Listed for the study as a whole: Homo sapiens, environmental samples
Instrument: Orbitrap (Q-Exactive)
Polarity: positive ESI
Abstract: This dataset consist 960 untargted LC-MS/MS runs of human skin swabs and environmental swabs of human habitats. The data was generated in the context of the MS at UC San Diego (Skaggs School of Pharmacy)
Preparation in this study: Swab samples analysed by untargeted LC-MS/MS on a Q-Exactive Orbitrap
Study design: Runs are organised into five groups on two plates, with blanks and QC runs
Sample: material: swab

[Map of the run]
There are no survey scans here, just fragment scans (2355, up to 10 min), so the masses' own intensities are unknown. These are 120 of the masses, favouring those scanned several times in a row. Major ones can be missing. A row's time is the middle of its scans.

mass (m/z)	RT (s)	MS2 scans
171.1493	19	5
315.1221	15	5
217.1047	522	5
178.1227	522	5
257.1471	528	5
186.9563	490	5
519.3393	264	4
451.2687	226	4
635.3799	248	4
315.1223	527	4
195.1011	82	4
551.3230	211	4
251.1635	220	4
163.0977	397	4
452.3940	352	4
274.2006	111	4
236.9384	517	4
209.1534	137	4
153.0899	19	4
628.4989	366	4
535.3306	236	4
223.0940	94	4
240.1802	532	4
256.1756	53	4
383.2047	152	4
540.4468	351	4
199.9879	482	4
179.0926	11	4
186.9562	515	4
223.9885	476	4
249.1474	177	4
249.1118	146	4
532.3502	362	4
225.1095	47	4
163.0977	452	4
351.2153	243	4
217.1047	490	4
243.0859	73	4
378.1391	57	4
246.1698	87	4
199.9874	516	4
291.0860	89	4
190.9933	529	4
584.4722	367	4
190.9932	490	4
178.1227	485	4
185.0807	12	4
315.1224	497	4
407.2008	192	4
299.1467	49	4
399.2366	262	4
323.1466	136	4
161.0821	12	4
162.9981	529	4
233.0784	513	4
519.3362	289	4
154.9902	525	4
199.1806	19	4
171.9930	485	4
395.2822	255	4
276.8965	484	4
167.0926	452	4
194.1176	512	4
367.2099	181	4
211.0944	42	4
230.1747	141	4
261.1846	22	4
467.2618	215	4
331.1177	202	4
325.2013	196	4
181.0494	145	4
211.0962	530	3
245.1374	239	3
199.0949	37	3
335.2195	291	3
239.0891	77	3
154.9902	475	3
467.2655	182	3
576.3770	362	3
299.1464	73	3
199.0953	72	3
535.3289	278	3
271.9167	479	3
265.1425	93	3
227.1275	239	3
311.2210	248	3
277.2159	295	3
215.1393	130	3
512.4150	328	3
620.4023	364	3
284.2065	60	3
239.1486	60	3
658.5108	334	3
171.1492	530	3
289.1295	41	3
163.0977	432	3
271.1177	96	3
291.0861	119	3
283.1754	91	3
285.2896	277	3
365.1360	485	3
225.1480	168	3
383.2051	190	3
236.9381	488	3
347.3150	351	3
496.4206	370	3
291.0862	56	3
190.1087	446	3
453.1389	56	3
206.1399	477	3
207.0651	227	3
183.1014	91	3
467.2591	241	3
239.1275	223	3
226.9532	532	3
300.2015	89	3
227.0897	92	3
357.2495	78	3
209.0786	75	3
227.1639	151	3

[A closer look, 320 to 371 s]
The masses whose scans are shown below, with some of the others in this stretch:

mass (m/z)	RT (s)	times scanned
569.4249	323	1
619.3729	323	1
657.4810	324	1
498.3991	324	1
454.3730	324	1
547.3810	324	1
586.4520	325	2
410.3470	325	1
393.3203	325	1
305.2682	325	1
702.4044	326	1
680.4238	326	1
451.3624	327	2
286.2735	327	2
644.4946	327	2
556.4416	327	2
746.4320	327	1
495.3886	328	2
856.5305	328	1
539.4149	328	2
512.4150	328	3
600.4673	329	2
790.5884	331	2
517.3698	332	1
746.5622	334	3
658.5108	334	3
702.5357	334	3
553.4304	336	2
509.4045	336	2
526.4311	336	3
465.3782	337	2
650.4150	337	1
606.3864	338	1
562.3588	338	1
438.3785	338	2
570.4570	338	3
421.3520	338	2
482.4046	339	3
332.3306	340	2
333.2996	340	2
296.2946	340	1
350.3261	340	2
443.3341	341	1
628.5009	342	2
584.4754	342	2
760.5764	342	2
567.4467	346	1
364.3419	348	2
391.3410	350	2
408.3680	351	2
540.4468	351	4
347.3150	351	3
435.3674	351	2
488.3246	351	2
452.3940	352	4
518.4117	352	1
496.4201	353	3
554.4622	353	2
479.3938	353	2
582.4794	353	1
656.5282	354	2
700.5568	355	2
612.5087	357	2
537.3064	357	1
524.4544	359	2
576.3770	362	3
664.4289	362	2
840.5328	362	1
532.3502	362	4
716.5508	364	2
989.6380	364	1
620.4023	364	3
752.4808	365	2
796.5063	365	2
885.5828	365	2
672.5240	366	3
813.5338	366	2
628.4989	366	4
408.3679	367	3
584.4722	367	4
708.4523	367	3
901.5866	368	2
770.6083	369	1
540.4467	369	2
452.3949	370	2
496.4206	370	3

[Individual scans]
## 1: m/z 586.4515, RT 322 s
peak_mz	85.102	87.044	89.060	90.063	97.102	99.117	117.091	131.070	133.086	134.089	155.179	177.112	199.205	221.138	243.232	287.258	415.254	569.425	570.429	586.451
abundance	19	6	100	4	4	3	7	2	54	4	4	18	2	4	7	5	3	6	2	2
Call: Tentatively CCCCCCCCCCCOCCOCCOCCOCCOCCOCCOCCOCCOCCO or a related isomer (C29H60O10, [M+NH4]+). Confidence 0.60. Class: Organooxygen compounds.
Fragment ions:
- 85.102 = C6H13+
- 87.044 = C4H7O2+
- 89.060 = C4H9O2+
- 117.091 = C6H13O2+
- 133.086 = C6H13O3+
- 177.112 = C8H17O4+
- 243.232 = C15H31O2+
- 287.258 = C17H35O3+
- 569.425 = C29H61O10+ (loss of NH3)
- 586.451 = C29H64NO10+ precursor

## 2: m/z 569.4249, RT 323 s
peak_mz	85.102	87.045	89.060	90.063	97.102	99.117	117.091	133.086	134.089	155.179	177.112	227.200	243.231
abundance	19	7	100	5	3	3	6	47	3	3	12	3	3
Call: Appears at about the same time as scan 1, and the two masses fit one molecule, C29H60O10, as [M+NH4]+ there and [M+H]+ here. Tentatively CCCCCCCCCCCOCCOCCOCCOCCOCCOCCOCCOCCOCCO or a related isomer (C29H60O10, [M+H]+). Confidence 0.51. Class: Organooxygen compounds.
Fragment ions:
- 85.102 = C6H13+
- 87.045 = C4H7O2+
- 89.060 = C4H9O2+
- 117.091 = C6H13O2+
- 133.086 = C6H13O3+
- 177.112 = C8H17O4+

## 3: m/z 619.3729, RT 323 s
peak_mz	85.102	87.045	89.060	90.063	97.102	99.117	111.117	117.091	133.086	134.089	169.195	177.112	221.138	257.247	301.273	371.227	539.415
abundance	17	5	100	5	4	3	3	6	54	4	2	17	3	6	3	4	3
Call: Tentatively CCCCCCCCCCCCOCCOCCOCCOCCOCCOCCOCCOCCOS(=O)(=O)O or a related isomer (C28H58O12S, [M+H]+). Confidence 0.60. Class: Organic sulfuric acids and derivatives.
Fragment ions:
- 85.102 = C6H13+
- 87.045 = C4H7O2+
- 89.060 = C4H9O2+
- 117.091 = C6H13O2+
- 133.086 = C6H13O3+
- 177.112 = C8H17O4+
- 257.247 = C16H33O2+

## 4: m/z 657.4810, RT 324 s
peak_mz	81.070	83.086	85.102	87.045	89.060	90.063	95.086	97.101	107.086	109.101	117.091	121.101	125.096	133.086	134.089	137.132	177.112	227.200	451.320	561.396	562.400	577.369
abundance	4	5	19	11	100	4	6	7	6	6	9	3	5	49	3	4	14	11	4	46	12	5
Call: Best ion formula, uncertain: C33H69O12+. This scan alone may not settle the call. Confidence 0.55.
Fragment ions:
- 81.070 = C6H9+
- 83.086 = C6H11+
- 85.102 = C6H13+
- 87.045 = C4H7O2+
- 89.060 = C4H9O2+
- 95.086 = C7H11+
- 97.101 = C7H13+
- 107.086 = C8H11+
- 109.101 = C8H13+
- 117.091 = C6H13O2+
- 133.086 = C6H13O3+
- 177.112 = C8H17O4+
- 227.200 = C14H27O2+
Structure candidates for C33H68O12 [M+H]+, most likely first:
- CCCCCCCCCCCOCCOCCOCCOCCOCCOCCOCCOCCOCCOCCOCCO (0.28)
- none of these (0.72)

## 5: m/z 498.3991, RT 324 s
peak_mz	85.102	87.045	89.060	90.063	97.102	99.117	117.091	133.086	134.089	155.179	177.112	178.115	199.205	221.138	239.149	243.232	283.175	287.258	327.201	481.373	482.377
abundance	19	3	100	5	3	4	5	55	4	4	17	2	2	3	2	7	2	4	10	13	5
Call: Tentatively CCCCCCCCCCCOCCOCCOCCOCCOCCOCCOCCO or a related isomer (C25H52O8, [M+NH4]+). Confidence 0.56. Class: Organooxygen compounds.
Fragment ions:
- 85.102 = C6H13+
- 89.060 = C4H9O2+
- 117.091 = C6H13O2+
- 133.086 = C6H13O3+
- 177.112 = C8H17O4+
- 243.232 = C15H31O2+
- 327.201 = C14H31O8+ (loss of C11H25N)
- 481.373 = C25H53O8+ (loss of NH3)

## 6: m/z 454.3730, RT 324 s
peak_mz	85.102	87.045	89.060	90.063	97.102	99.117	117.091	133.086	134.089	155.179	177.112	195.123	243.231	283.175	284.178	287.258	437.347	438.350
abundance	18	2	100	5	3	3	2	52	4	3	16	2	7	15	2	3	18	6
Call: Tentatively CCCCCCCCCCCOCCOCCOCCOCCOCCOCCO or a related isomer (C23H48O7, [M+NH4]+). Confidence 0.66. Class: Organooxygen compounds.
Fragment ions:
- 85.102 = C6H13+
- 89.060 = C4H9O2+
- 133.086 = C6H13O3+
- 177.112 = C8H17O4+
- 243.231 = C15H31O2+
- 283.175 = C12H27O7+ (loss of C11H25N)
- 437.347 = C23H49O7+ (loss of NH3)

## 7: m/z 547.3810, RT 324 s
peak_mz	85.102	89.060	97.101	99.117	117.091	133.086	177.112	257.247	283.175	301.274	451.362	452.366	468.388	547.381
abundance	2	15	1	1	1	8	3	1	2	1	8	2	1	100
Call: Likely formula C27H56O9 ([M+Na]+, ion C27H56NaO9+). Confidence 0.89. Class: Organooxygen compounds. This ion alone may not settle the call.
Fragment ions:
- 85.102 = C6H13+
- 89.060 = C4H9O2+
- 97.101 = C7H13+
- 99.117 = C7H15+
- 133.086 = C6H13O3+
- 177.112 = C8H17O4+
- 257.247 = C16H33O2+
- 283.175 = C12H27O7+
- 451.362 = C24H51O7+ (loss of C3H5NaO2)
- 547.381 = C27H56NaO9+ precursor

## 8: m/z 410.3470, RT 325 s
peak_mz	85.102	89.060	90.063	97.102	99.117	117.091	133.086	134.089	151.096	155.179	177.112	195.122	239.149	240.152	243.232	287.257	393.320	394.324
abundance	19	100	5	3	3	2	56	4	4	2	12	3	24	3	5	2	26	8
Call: Tentatively 2-[2-[2-[2-(2-undecoxyethoxy)ethoxy]ethoxy]ethoxy]ethanol, CCCCCCCCCCCOCCOCCOCCOCCOCCO or a related isomer (C21H44O6, [M+NH4]+). Confidence 0.66. Class: Organooxygen compounds.
Fragment ions:
- 85.102 = C6H13+
- 151.096 = C6H15O4+
- 239.149 = C10H23O6+ (loss of C11H25N)
- 393.320 = C21H45O6+ (loss of NH3)

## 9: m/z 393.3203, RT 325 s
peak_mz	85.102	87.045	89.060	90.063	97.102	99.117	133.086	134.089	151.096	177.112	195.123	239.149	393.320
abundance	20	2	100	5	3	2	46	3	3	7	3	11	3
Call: Appears at about the same time as scan 8, and together they fit one molecule, C21H44O6, as [M+NH4]+ there and [M+H]+ here. Tentatively 2-[2-[2-[2-(2-undecoxyethoxy)ethoxy]ethoxy]ethoxy]ethanol, CCCCCCCCCCCOCCOCCOCCOCCOCCO or a related isomer (C21H44O6, [M+H]+). Confidence 0.52. Class: Organooxygen compounds.
Fragment ions:
- 85.102 = C6H13+
- 239.149 = C10H23O6+ (loss of C11H22)
- 393.320 = C21H45O6+ precursor

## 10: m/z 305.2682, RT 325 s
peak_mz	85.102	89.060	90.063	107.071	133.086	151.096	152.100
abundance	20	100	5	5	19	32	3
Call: Tentatively 2-[2-(2-undecoxyethoxy)ethoxy]ethanol, CCCCCCCCCCCOCCOCCOCCO or a related isomer (C17H36O4, [M+H]+). Confidence 0.68. Class: Organooxygen compounds.
Fragment ions:
- 85.102 = C6H13+
- 107.071 = C4H11O3+ (loss of C13H26O)
- 151.096 = C6H15O4+ (loss of C11H22)

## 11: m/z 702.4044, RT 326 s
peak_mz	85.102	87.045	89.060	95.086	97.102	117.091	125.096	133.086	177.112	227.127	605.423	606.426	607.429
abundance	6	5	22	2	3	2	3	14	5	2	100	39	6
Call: Best ion formula, uncertain: C30H65NNaO13S+. This ion alone may not settle the call. Confidence 0.57.
Fragment ions:
- 85.102 = C6H13+
- 87.045 = C4H7O2+
- 89.060 = C4H9O2+
- 133.086 = C6H13O3+
- 177.112 = C8H17O4+
- 605.423 = C30H62NaO10+ (loss of H3NO3S)

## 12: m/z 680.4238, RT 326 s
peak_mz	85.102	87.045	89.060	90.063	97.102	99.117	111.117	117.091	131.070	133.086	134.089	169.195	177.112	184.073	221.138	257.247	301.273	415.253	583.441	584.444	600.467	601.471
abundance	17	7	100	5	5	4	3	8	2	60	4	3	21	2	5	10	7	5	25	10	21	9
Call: Tentatively CCCCCCCCCCCCOCCOCCOCCOCCOCCOCCOCCOCCOCCOS(=O)(=O)O or a related isomer (C30H62O13S, [M+NH4]+). Confidence 0.53. Class: Organic sulfuric acids and derivatives.
Fragment ions:
- 85.102 = C6H13+
- 87.045 = C4H7O2+
- 89.060 = C4H9O2+
- 97.102 = C7H13+
- 117.091 = C6H13O2+
- 133.086 = C6H13O3+
- 177.112 = C8H17O4+
- 221.138 = C10H21O5+
- 257.247 = C16H33O2+
- 301.273 = C18H37O3+
- 415.253 = C18H39O10+
- 583.441 = C30H63O10+ (loss of H3NO3S)

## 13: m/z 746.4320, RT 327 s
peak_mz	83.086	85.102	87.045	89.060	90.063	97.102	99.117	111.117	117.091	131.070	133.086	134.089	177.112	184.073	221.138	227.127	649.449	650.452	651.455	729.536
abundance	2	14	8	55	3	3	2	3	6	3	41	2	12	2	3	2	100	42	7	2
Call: Best ion formula, uncertain: C32H69NNaO14S+. This ion alone may not settle the call. Confidence 0.72.
Fragment ions:
- 85.102 = C6H13+
- 87.045 = C4H7O2+
- 89.060 = C4H9O2+
- 117.091 = C6H13O2+
- 133.086 = C6H13O3+
- 177.112 = C8H17O4+
- 649.449 = C32H66NaO11+ (loss of H3NO3S)

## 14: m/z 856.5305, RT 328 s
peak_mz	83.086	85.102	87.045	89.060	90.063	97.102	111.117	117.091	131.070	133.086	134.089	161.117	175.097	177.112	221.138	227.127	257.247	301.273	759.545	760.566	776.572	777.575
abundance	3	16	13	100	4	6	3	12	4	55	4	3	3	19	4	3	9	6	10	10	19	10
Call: Tentatively CCCCCCCCCCCCOCCOCCOCCOCCOCCOCCOCCOCCOCCOCCOCCOCCOCCOS(=O)(=O)O or a related isomer (C38H78O17S, [M+NH4]+). Confidence 0.52.
Fragment ions:
- 85.102 = C6H13+
- 87.045 = C4H7O2+
- 89.060 = C4H9O2+
- 97.102 = C7H13+
- 117.091 = C6H13O2+
- 131.070 = C6H11O3+
- 133.086 = C6H13O3+
- 177.112 = C8H17O4+
- 221.138 = C10H21O5+
- 257.247 = C16H33O2+
- 301.273 = C18H37O3+
- 759.545 = C38H79O14+ (loss of H3NO3S)

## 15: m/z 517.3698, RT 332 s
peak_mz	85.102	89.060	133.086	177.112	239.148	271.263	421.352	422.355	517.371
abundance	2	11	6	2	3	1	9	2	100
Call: Likely formula C26H54O8 ([M+Na]+, ion C26H54NaO8+). Confidence 0.92. Class: Organooxygen compounds. This ion alone may not settle the call.
Fragment ions:
- 85.102 = C6H13+
- 89.060 = C4H9O2+
- 133.086 = C6H13O3+
- 177.112 = C8H17O4+
- 239.148 = C10H23O6+
- 271.263 = C17H35O2+
- 421.352 = C23H49O6+ (loss of C3H5NaO2)
- 517.371 = C26H54NaO8+ precursor

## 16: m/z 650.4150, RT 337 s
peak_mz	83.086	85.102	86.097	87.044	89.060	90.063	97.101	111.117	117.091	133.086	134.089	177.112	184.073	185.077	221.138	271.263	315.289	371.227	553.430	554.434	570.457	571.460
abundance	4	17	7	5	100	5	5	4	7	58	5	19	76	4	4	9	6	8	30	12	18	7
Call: Lipid: PC O-28:7 (C36H60NO7P, [M+H]+).
Fragment ions:
- 85.102 = C6H13+
- 86.097 = C5H12N+
- 87.044 = C4H7O2+
- 97.101 = C7H13+
- 117.091 = C6H13O2+
- 184.073 = C5H15NO4P+
- 271.263 = C17H35O2+
- 315.289 = C19H39O3+

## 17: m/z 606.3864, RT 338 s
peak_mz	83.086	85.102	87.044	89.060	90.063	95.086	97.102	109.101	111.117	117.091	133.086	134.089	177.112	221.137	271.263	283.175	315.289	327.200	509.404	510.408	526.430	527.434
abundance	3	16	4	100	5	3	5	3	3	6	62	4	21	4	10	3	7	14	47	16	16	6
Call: Likely formula C27H56O11S ([M+NH4]+, ion C27H60NO11S+). Confidence 0.91. Class: Organic sulfuric acids and derivatives.
Fragment ions:
- 85.102 = C6H13+
- 87.044 = C4H7O2+
- 89.060 = C4H9O2+
- 97.102 = C7H13+
- 117.091 = C6H13O2+
- 133.086 = C6H13O3+
- 177.112 = C8H17O4+
- 271.263 = C17H35O2+
- 315.289 = C19H39O3+
- 327.200 = C14H31O8+
- 509.404 = C27H57O8+ (loss of H3NO3S)
Structure candidates for C27H56O11S [M+NH4]+, most likely first:
- CCCCCCCCCCCCCOCCOCCOCCOCCOCCOCCOCCOS(=O)(=O)O (0.47)
- none of these (0.53)

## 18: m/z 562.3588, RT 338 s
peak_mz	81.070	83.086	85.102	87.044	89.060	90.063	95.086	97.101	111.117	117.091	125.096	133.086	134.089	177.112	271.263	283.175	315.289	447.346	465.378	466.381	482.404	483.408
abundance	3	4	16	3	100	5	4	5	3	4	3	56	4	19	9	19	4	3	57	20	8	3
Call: Likely formula C25H52O10S ([M+NH4]+, ion C25H56NO10S+). Confidence 0.90. Class: Organic sulfuric acids and derivatives.
Fragment ions:
- 85.102 = C6H13+
- 89.060 = C4H9O2+
- 97.101 = C7H13+
- 133.086 = C6H13O3+
- 177.112 = C8H17O4+
- 271.263 = C17H35O2+
- 283.175 = C12H27O7+
- 465.378 = C25H53O7+ (loss of H3NO3S)
Structure candidates for C25H52O10S [M+NH4]+, most likely first:
- CCCCCCCCCCCCCOCCOCCOCCOCCOCCOCCOS(=O)(=O)O (0.47)
- none of these (0.53)

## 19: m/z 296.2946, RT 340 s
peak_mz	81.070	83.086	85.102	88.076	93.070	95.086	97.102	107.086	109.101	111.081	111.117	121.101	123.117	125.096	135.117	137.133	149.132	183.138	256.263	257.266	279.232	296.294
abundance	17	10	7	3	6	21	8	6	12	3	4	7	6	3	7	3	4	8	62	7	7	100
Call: Best ion formula, uncertain: C19H38NO+. Confidence 0.74.
Fragment ions:
- 81.070 = C6H9+
- 83.086 = C6H11+
- 85.102 = C6H13+
- 88.076 = C4H10NO+
- 93.070 = C7H9+
- 95.086 = C7H11+
- 97.102 = C7H13+ (loss of C12H25NO)
- 107.086 = C8H11+
- 109.101 = C8H13+ (loss of C11H25NO)
- 111.081 = C7H11O+ (loss of C12H27N)
- 111.117 = C8H15+ (loss of C11H23NO)
- 121.101 = C9H13+
- 123.117 = C9H15+ (loss of C10H23NO)
- 135.117 = C10H15+
- 137.133 = C10H17+ (loss of C9H21NO)
- 149.132 = C11H17+
- 256.263 = C16H34NO+ (loss of C3H4)
- 296.294 = C19H38NO+ precursor

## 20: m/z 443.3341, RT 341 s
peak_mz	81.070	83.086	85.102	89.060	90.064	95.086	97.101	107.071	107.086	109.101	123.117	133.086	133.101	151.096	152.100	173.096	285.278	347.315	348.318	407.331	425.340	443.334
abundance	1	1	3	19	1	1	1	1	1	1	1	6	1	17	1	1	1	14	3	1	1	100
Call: Likely formula C23H48O6 ([M+Na]+, ion C23H48NaO6+). Confidence 0.92. Class: Organooxygen compounds. This ion alone may not settle the call.
Fragment ions:
- 81.070 = C6H9+
- 83.086 = C6H11+
- 85.102 = C6H13+
- 95.086 = C7H11+
- 97.101 = C7H13+
- 107.071 = C4H11O3+
- 109.101 = C8H13+
- 133.101 = C10H13+
- 151.096 = C6H15O4+
- 347.315 = C20H43O4+ (loss of C3H5NaO2)
- 443.334 = C23H48NaO6+ precursor

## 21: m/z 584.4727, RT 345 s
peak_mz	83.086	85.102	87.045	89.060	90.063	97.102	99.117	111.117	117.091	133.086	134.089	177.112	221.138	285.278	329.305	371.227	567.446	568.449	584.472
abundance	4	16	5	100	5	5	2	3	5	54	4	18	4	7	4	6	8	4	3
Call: Tentatively CCCCCCCCCCCCCCOCCOCCOCCOCCOCCOCCOCCOCCO or a related isomer (C30H62O9, [M+NH4]+). Confidence 0.65. Class: Organooxygen compounds.
Fragment ions:
- 85.102 = C6H13+
- 87.045 = C4H7O2+
- 89.060 = C4H9O2+
- 97.102 = C7H13+
- 117.091 = C6H13O2+
- 133.086 = C6H13O3+
- 177.112 = C8H17O4+
- 285.278 = C18H37O2+
- 371.227 = C16H35O9+
- 567.446 = C30H63O9+ (loss of NH3)
- 584.472 = C30H66NO9+ precursor

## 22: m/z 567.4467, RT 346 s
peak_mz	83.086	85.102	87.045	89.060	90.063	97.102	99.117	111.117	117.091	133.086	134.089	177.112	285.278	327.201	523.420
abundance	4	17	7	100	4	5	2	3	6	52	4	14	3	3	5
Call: Elutes with scan 21, and together they fit one molecule, C30H62O9, as [M+NH4]+ there and [M+H]+ here. That would make the ion C30H63O9+.
Fragment ions:
- 85.102 = C6H13+
- 87.045 = C4H7O2+
- 89.060 = C4H9O2+
- 97.102 = C7H13+
- 117.091 = C6H13O2+
- 133.086 = C6H13O3+
- 177.112 = C8H17O4+
- 523.420 = C28H59O8+ (loss of C2H4O)
Structure candidates for C30H62O9 [M+H]+, most likely first:
- CCCCCCCCCCCCCCOCCOCCOCCOCCOCCOCCOCCOCCO (0.49)
- none of these (0.51)

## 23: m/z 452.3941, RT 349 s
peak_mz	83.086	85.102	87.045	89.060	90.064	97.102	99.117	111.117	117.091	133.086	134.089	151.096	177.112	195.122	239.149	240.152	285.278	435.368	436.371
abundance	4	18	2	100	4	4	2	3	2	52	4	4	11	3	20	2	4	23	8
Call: Likely CCCCCCCCCCCCCCOCCOCCOCCOCCOCCO or a close isomer (C24H50O6, [M+NH4]+). Confidence 0.72. Class: Organooxygen compounds.
Fragment ions:
- 85.102 = C6H13+
- 97.102 = C7H13+
- 151.096 = C6H15O4+
- 239.149 = C10H23O6+
- 435.368 = C24H51O6+ (loss of NH3)

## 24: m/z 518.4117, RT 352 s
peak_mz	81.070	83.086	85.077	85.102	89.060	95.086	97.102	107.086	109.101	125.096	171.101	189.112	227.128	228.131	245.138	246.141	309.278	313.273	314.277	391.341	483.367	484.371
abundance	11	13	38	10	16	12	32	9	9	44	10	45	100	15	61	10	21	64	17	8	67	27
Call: Fragments with one fitting formula: 171.101 C9H15O3+, 109.101 C8H13+, 107.086 C8H11+, 97.102 C7H13+, 95.086 C7H11+, 89.060 C4H9O2+, 85.102 C6H13+, 85.077 C4H9N2+, 83.086 C6H11+, 81.070 C6H9+. Possible markers: 89.060 (polyethylene glycol unit).

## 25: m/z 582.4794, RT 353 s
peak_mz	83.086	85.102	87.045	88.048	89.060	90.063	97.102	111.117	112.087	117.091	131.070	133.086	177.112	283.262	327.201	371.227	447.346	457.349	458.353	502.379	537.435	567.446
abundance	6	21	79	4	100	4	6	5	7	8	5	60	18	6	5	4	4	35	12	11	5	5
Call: Fragments with one fitting formula: 133.086 C6H13O3+, 117.091 C6H13O2+, 112.087 C5H10N3+, 111.117 C8H15+, 97.102 C7H13+, 89.060 C4H9O2+, 87.045 C4H7O2+, 85.102 C6H13+, 83.086 C6H11+. Possible markers: 133.086 (polyethylene glycol unit), 89.060 (polyethylene glycol unit).

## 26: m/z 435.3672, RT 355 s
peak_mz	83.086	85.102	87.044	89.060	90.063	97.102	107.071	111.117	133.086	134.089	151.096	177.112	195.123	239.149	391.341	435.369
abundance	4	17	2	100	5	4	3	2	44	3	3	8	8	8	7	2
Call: Comes out with scan 23, and the two masses fit one molecule, C24H50O6, as [M+NH4]+ there and [M+H]+ here. That would make the ion C24H51O6+.
Fragment ions:
- 85.102 = C6H13+
- 195.123 = C8H19O5+
- 239.149 = C10H23O6+ (loss of C14H28)
- 391.341 = C22H47O5+ (loss of C2H4O)
- 435.369 = C24H51O6+ precursor

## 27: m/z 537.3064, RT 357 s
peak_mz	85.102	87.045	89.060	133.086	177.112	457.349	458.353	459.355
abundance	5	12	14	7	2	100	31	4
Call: Likely CCCCCCCCCCCCCCOCCOCCOCCOCCOCCOS(=O)(=O)O or a close isomer (C24H50O9S, [M+Na]+). Confidence 0.71. Class: Organic sulfuric acids and derivatives.
Fragment ions:
- 85.102 = C6H13+
- 87.045 = C4H7O2+
- 89.060 = C4H9O2+
- 133.086 = C6H13O3+
- 457.349 = C24H50NaO6+ (loss of SO3)

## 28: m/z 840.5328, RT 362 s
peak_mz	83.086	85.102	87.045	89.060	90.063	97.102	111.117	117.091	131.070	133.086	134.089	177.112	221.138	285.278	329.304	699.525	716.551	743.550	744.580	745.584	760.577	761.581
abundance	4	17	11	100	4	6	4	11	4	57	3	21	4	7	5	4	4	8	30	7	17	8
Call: Tentatively CCCCCCCCCCCCCCOCCOCCOCCOCCOCCOCCOCCOCCOCCOCCOCCOCCOS(=O)(=O)O or a related isomer (C38H78O16S, [M+NH4]+). Confidence 0.63.
Fragment ions:
- 85.102 = C6H13+
- 87.045 = C4H7O2+
- 89.060 = C4H9O2+
- 97.102 = C7H13+
- 117.091 = C6H13O2+
- 133.086 = C6H13O3+
- 177.112 = C8H17O4+
- 221.138 = C10H21O5+
- 285.278 = C18H37O2+
- 329.304 = C20H41O3+
- 743.550 = C38H79O13+ (loss of H3NO3S)

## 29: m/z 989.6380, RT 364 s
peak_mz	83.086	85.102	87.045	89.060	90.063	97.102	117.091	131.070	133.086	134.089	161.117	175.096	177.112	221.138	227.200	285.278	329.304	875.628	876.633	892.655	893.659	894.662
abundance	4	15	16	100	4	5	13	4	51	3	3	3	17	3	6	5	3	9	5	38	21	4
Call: Fragments with one fitting formula: 133.086 C6H13O3+, 117.091 C6H13O2+, 89.060 C4H9O2+, 87.045 C4H7O2+, 85.102 C6H13+. Possible markers: 133.086 (polyethylene glycol unit), 89.060 (polyethylene glycol unit).

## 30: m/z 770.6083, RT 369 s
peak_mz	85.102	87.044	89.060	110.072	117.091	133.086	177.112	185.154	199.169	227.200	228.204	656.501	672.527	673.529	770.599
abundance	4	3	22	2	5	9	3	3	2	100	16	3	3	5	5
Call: Fragments with one fitting formula: 133.086 C6H13O3+, 89.060 C4H9O2+. Possible markers: 89.060 (polyethylene glycol unit).

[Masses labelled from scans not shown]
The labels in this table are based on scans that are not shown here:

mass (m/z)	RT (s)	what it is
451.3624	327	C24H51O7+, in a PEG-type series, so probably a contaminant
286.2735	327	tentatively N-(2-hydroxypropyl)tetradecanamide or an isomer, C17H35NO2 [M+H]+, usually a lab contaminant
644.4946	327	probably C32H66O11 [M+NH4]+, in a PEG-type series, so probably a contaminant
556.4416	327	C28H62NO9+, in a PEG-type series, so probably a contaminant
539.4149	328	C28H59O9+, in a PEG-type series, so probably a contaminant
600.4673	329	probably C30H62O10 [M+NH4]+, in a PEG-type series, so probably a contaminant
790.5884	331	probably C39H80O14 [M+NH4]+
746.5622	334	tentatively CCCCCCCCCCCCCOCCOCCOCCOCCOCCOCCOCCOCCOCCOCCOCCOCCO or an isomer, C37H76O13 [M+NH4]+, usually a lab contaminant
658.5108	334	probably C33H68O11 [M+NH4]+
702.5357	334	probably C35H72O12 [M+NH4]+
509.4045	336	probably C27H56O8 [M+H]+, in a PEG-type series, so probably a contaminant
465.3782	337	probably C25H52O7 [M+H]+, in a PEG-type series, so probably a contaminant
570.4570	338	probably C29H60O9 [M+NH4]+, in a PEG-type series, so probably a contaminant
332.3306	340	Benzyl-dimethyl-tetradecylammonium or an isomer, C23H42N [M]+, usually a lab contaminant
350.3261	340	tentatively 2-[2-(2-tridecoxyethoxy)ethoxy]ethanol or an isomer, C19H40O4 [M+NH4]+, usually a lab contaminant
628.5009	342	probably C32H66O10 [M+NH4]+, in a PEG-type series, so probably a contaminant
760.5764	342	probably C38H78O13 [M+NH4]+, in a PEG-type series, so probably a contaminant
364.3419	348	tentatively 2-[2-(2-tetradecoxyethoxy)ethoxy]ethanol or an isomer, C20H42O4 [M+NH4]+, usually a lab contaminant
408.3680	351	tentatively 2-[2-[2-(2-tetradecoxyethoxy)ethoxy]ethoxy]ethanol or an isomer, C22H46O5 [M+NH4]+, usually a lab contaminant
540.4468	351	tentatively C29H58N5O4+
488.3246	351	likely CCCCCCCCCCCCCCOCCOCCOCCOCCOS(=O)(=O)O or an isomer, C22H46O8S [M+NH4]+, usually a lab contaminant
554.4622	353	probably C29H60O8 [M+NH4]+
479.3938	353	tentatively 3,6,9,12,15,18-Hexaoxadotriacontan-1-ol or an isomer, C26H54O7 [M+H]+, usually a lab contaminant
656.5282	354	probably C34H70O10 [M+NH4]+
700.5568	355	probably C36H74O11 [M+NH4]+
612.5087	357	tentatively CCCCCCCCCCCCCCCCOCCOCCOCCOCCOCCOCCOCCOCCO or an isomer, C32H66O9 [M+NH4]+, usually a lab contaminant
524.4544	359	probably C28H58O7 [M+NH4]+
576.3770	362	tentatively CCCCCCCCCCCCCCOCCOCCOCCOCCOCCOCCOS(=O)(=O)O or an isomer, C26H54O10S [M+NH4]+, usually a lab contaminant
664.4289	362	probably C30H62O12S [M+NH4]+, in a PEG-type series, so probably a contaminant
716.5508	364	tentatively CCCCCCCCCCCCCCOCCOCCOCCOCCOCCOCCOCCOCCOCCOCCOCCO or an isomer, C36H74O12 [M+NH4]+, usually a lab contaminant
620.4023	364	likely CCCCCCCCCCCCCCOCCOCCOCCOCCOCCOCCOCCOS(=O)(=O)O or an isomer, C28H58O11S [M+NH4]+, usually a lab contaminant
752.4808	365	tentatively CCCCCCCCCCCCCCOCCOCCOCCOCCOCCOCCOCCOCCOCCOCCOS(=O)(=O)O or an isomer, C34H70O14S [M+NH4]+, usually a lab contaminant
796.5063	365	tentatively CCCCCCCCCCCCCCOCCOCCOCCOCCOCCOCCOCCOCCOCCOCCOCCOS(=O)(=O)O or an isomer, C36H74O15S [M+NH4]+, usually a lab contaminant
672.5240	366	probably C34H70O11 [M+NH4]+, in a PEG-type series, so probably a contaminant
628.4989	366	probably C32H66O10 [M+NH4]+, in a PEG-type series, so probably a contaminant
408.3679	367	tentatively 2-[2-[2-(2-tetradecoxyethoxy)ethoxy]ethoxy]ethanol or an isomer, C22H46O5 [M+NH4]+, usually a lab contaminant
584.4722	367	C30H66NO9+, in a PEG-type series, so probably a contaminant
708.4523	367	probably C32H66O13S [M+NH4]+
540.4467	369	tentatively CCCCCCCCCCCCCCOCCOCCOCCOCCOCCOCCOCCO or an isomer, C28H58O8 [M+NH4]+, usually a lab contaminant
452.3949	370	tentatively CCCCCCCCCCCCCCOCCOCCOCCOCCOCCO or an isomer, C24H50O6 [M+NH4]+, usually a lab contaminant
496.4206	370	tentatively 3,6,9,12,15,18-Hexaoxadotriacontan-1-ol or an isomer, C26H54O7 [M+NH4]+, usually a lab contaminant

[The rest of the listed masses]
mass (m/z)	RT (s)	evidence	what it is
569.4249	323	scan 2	tentatively CCCCCCCCCCCOCCOCCOCCOCCOCCOCCOCCOCCOCCO or an isomer, C29H60O10 [M+H]+, usually a lab contaminant
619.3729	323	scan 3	tentatively CCCCCCCCCCCCOCCOCCOCCOCCOCCOCCOCCOCCOS(=O)(=O)O or an isomer, C28H58O12S [M+H]+, usually a lab contaminant
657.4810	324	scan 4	tentatively C33H69O12+, in a PEG-type series, so probably a contaminant
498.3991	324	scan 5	tentatively CCCCCCCCCCCOCCOCCOCCOCCOCCOCCOCCO or an isomer, C25H52O8 [M+NH4]+, usually a lab contaminant
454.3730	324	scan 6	tentatively CCCCCCCCCCCOCCOCCOCCOCCOCCOCCO or an isomer, C23H48O7 [M+NH4]+, usually a lab contaminant
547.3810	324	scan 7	probably C27H56O9 [M+Na]+
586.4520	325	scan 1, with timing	probably [M+NH4]+ of the molecule that gives 569.4249 (tentatively CCCCCCCCCCCOCCOCCOCCOCCOCCOCCOCCOCCOCCO or an isomer), usually a lab contaminant
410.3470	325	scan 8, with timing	probably [M+NH4]+ of the molecule that gives 393.3203 (C21H44O6), usually a lab contaminant
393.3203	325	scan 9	tentatively 2-[2-[2-[2-(2-undecoxyethoxy)ethoxy]ethoxy]ethoxy]ethanol or an isomer, C21H44O6 [M+H]+, usually a lab contaminant
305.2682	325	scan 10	tentatively 2-[2-(2-undecoxyethoxy)ethoxy]ethanol or an isomer, C17H36O4 [M+H]+, usually a lab contaminant
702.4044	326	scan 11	tentatively C30H65NNaO13S+
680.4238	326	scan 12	tentatively CCCCCCCCCCCCOCCOCCOCCOCCOCCOCCOCCOCCOCCOS(=O)(=O)O or an isomer, C30H62O13S [M+NH4]+, usually a lab contaminant
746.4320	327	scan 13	tentatively C32H69NNaO14S+
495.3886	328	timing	probably [M+H]+ of the molecule that gives 517.3698 (C26H54O8)
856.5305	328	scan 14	tentatively CCCCCCCCCCCCOCCOCCOCCOCCOCCOCCOCCOCCOCCOCCOCCOCCOCCOS(=O)(=O)O or an isomer, C38H78O17S [M+NH4]+, usually a lab contaminant
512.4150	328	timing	probably [M+NH4]+ of the molecule that gives 517.3698 (C26H54O8)
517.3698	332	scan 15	probably C26H54O8 [M+Na]+
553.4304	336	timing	probably [M+H]+ of the molecule that gives 570.4570 (C29H60O9), in a PEG-type series, so probably a contaminant
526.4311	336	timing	probably [M+NH4]+ of the molecule that gives 509.4045 (C27H56O8), in a PEG-type series, so probably a contaminant
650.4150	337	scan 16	PC O-28:7, C36H60NO7P [M+H]+
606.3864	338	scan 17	probably C27H56O11S [M+NH4]+
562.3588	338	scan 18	probably C25H52O10S [M+NH4]+
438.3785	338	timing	probably [M+NH4]+ of the molecule that gives 443.3341 (C23H48O6)
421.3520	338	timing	probably [M+H]+ of the molecule that gives 443.3341 (C23H48O6)
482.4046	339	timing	probably [M+NH4]+ of the molecule that gives 465.3782 (C25H52O7), in a PEG-type series, so probably a contaminant
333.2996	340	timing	probably [M+H]+ of the molecule that gives 350.3261 (tentatively 2-[2-(2-tridecoxyethoxy)ethoxy]ethanol or an isomer), usually a lab contaminant
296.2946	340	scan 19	tentatively C19H38NO+
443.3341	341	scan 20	probably C23H48O6 [M+Na]+
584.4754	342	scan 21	tentatively CCCCCCCCCCCCCCOCCOCCOCCOCCOCCOCCOCCOCCO or an isomer, C30H62O9 [M+NH4]+, usually a lab contaminant
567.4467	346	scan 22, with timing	probably [M+H]+ of the molecule that gives 584.4754 (tentatively CCCCCCCCCCCCCCOCCOCCOCCOCCOCCOCCOCCOCCO or an isomer), usually a lab contaminant
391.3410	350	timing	probably [M+H]+ of the molecule that gives 408.3680 (C22H46O5), usually a lab contaminant
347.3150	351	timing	probably [M+H]+ of the molecule that gives 364.3419 (tentatively 2-[2-(2-tetradecoxyethoxy)ethoxy]ethanol or an isomer), usually a lab contaminant
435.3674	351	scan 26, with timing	probably [M+H]+ of the molecule that gives 452.3940 (likely CCCCCCCCCCCCCCOCCOCCOCCOCCOCCO or an isomer), usually a lab contaminant
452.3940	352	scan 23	likely CCCCCCCCCCCCCCOCCOCCOCCOCCOCCO or an isomer, C24H50O6 [M+NH4]+, usually a lab contaminant
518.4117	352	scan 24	unassigned
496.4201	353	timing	probably [M+NH4]+ of the molecule that gives 479.3938 (tentatively 3,6,9,12,15,18-Hexaoxadotriacontan-1-ol or an isomer), usually a lab contaminant
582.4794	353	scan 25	unassigned
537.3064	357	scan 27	likely CCCCCCCCCCCCCCOCCOCCOCCOCCOCCOS(=O)(=O)O or an isomer, C24H50O9S [M+Na]+, usually a lab contaminant
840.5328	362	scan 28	tentatively CCCCCCCCCCCCCCOCCOCCOCCOCCOCCOCCOCCOCCOCCOCCOCCOCCOS(=O)(=O)O or an isomer, C38H78O16S [M+NH4]+, usually a lab contaminant
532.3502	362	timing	probably [M+NH4]+ of the molecule that gives 537.3064 (likely CCCCCCCCCCCCCCOCCOCCOCCOCCOCCOS(=O)(=O)O or an isomer), usually a lab contaminant
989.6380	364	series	probably an ethoxylated polymer, in a series with steps of C2H4O
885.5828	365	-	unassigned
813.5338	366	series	probably an ethoxylated polymer, in a series with steps of C2H4O
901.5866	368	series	probably an ethoxylated polymer, in a series with steps of C2H4O
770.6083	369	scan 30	unassigned

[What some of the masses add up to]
- At 323 s, 2 masses probably come from one molecule, tentatively CCCCCCCCCCCOCCOCCOCCOCCOCCOCCOCCOCCOCCO or an isomer (C29H60O10), usually a lab contaminant: 569.4249 [M+H]+ and 586.4520 [M+NH4]+.
- At 325 s, 2 masses probably come from one molecule, tentatively 2-[2-[2-[2-(2-undecoxyethoxy)ethoxy]ethoxy]ethoxy]ethanol or an isomer (C21H44O6), usually a lab contaminant: 393.3203 [M+H]+ and 410.3470 [M+NH4]+.
- At 332 s, 3 masses probably come from one molecule, C26H54O8: 517.3698 [M+Na]+, 495.3886 [M+H]+ and 512.4150 [M+NH4]+.
- At 336 s, 2 masses probably come from one molecule, C27H56O8, in a PEG-type series, so probably a contaminant: 509.4045 [M+H]+ and 526.4311 [M+NH4]+.
- At 337 s, 2 masses probably come from one molecule, C25H52O7, in a PEG-type series, so probably a contaminant: 465.3782 [M+H]+ and 482.4046 [M+NH4]+.
- At 338 s, 2 masses probably come from one molecule, C29H60O9, in a PEG-type series, so probably a contaminant: 570.4570 [M+NH4]+ and 553.4304 [M+H]+.
- At 340 s, 2 masses probably come from one molecule, tentatively 2-[2-(2-tridecoxyethoxy)ethoxy]ethanol or an isomer (C19H40O4), usually a lab contaminant: 350.3261 [M+NH4]+ and 333.2996 [M+H]+.
- At 341 s, 3 masses probably come from one molecule, C23H48O6: 443.3341 [M+Na]+, 421.3520 [M+H]+ and 438.3785 [M+NH4]+.
- At 342 s, 2 masses probably come from one molecule, tentatively CCCCCCCCCCCCCCOCCOCCOCCOCCOCCOCCOCCOCCO or an isomer (C30H62O9), usually a lab contaminant: 584.4754 [M+NH4]+ and 567.4467 [M+H]+.
- At 348 s, 2 masses probably come from one molecule, tentatively 2-[2-(2-tetradecoxyethoxy)ethoxy]ethanol or an isomer (C20H42O4), usually a lab contaminant: 364.3419 [M+NH4]+ and 347.3150 [M+H]+.
- At 351 s, 2 masses probably come from one molecule, tentatively 2-[2-[2-(2-tetradecoxyethoxy)ethoxy]ethoxy]ethanol or an isomer (C22H46O5), usually a lab contaminant: 408.3680 [M+NH4]+ and 391.3410 [M+H]+.
- At 352 s, 2 masses probably come from one molecule, likely CCCCCCCCCCCCCCOCCOCCOCCOCCOCCO or an isomer (C24H50O6), usually a lab contaminant: 452.3940 [M+NH4]+ and 435.3674 [M+H]+.
- At 353 s, 2 masses probably come from one molecule, tentatively 3,6,9,12,15,18-Hexaoxadotriacontan-1-ol or an isomer (C26H54O7), usually a lab contaminant: 479.3938 [M+H]+ and 496.4201 [M+NH4]+.
- At 357 s, 2 masses probably come from one molecule, likely CCCCCCCCCCCCCCOCCOCCOCCOCCOCCOS(=O)(=O)O or an isomer (C24H50O9S), usually a lab contaminant: 537.3064 [M+Na]+ and 532.3502 [M+NH4]+.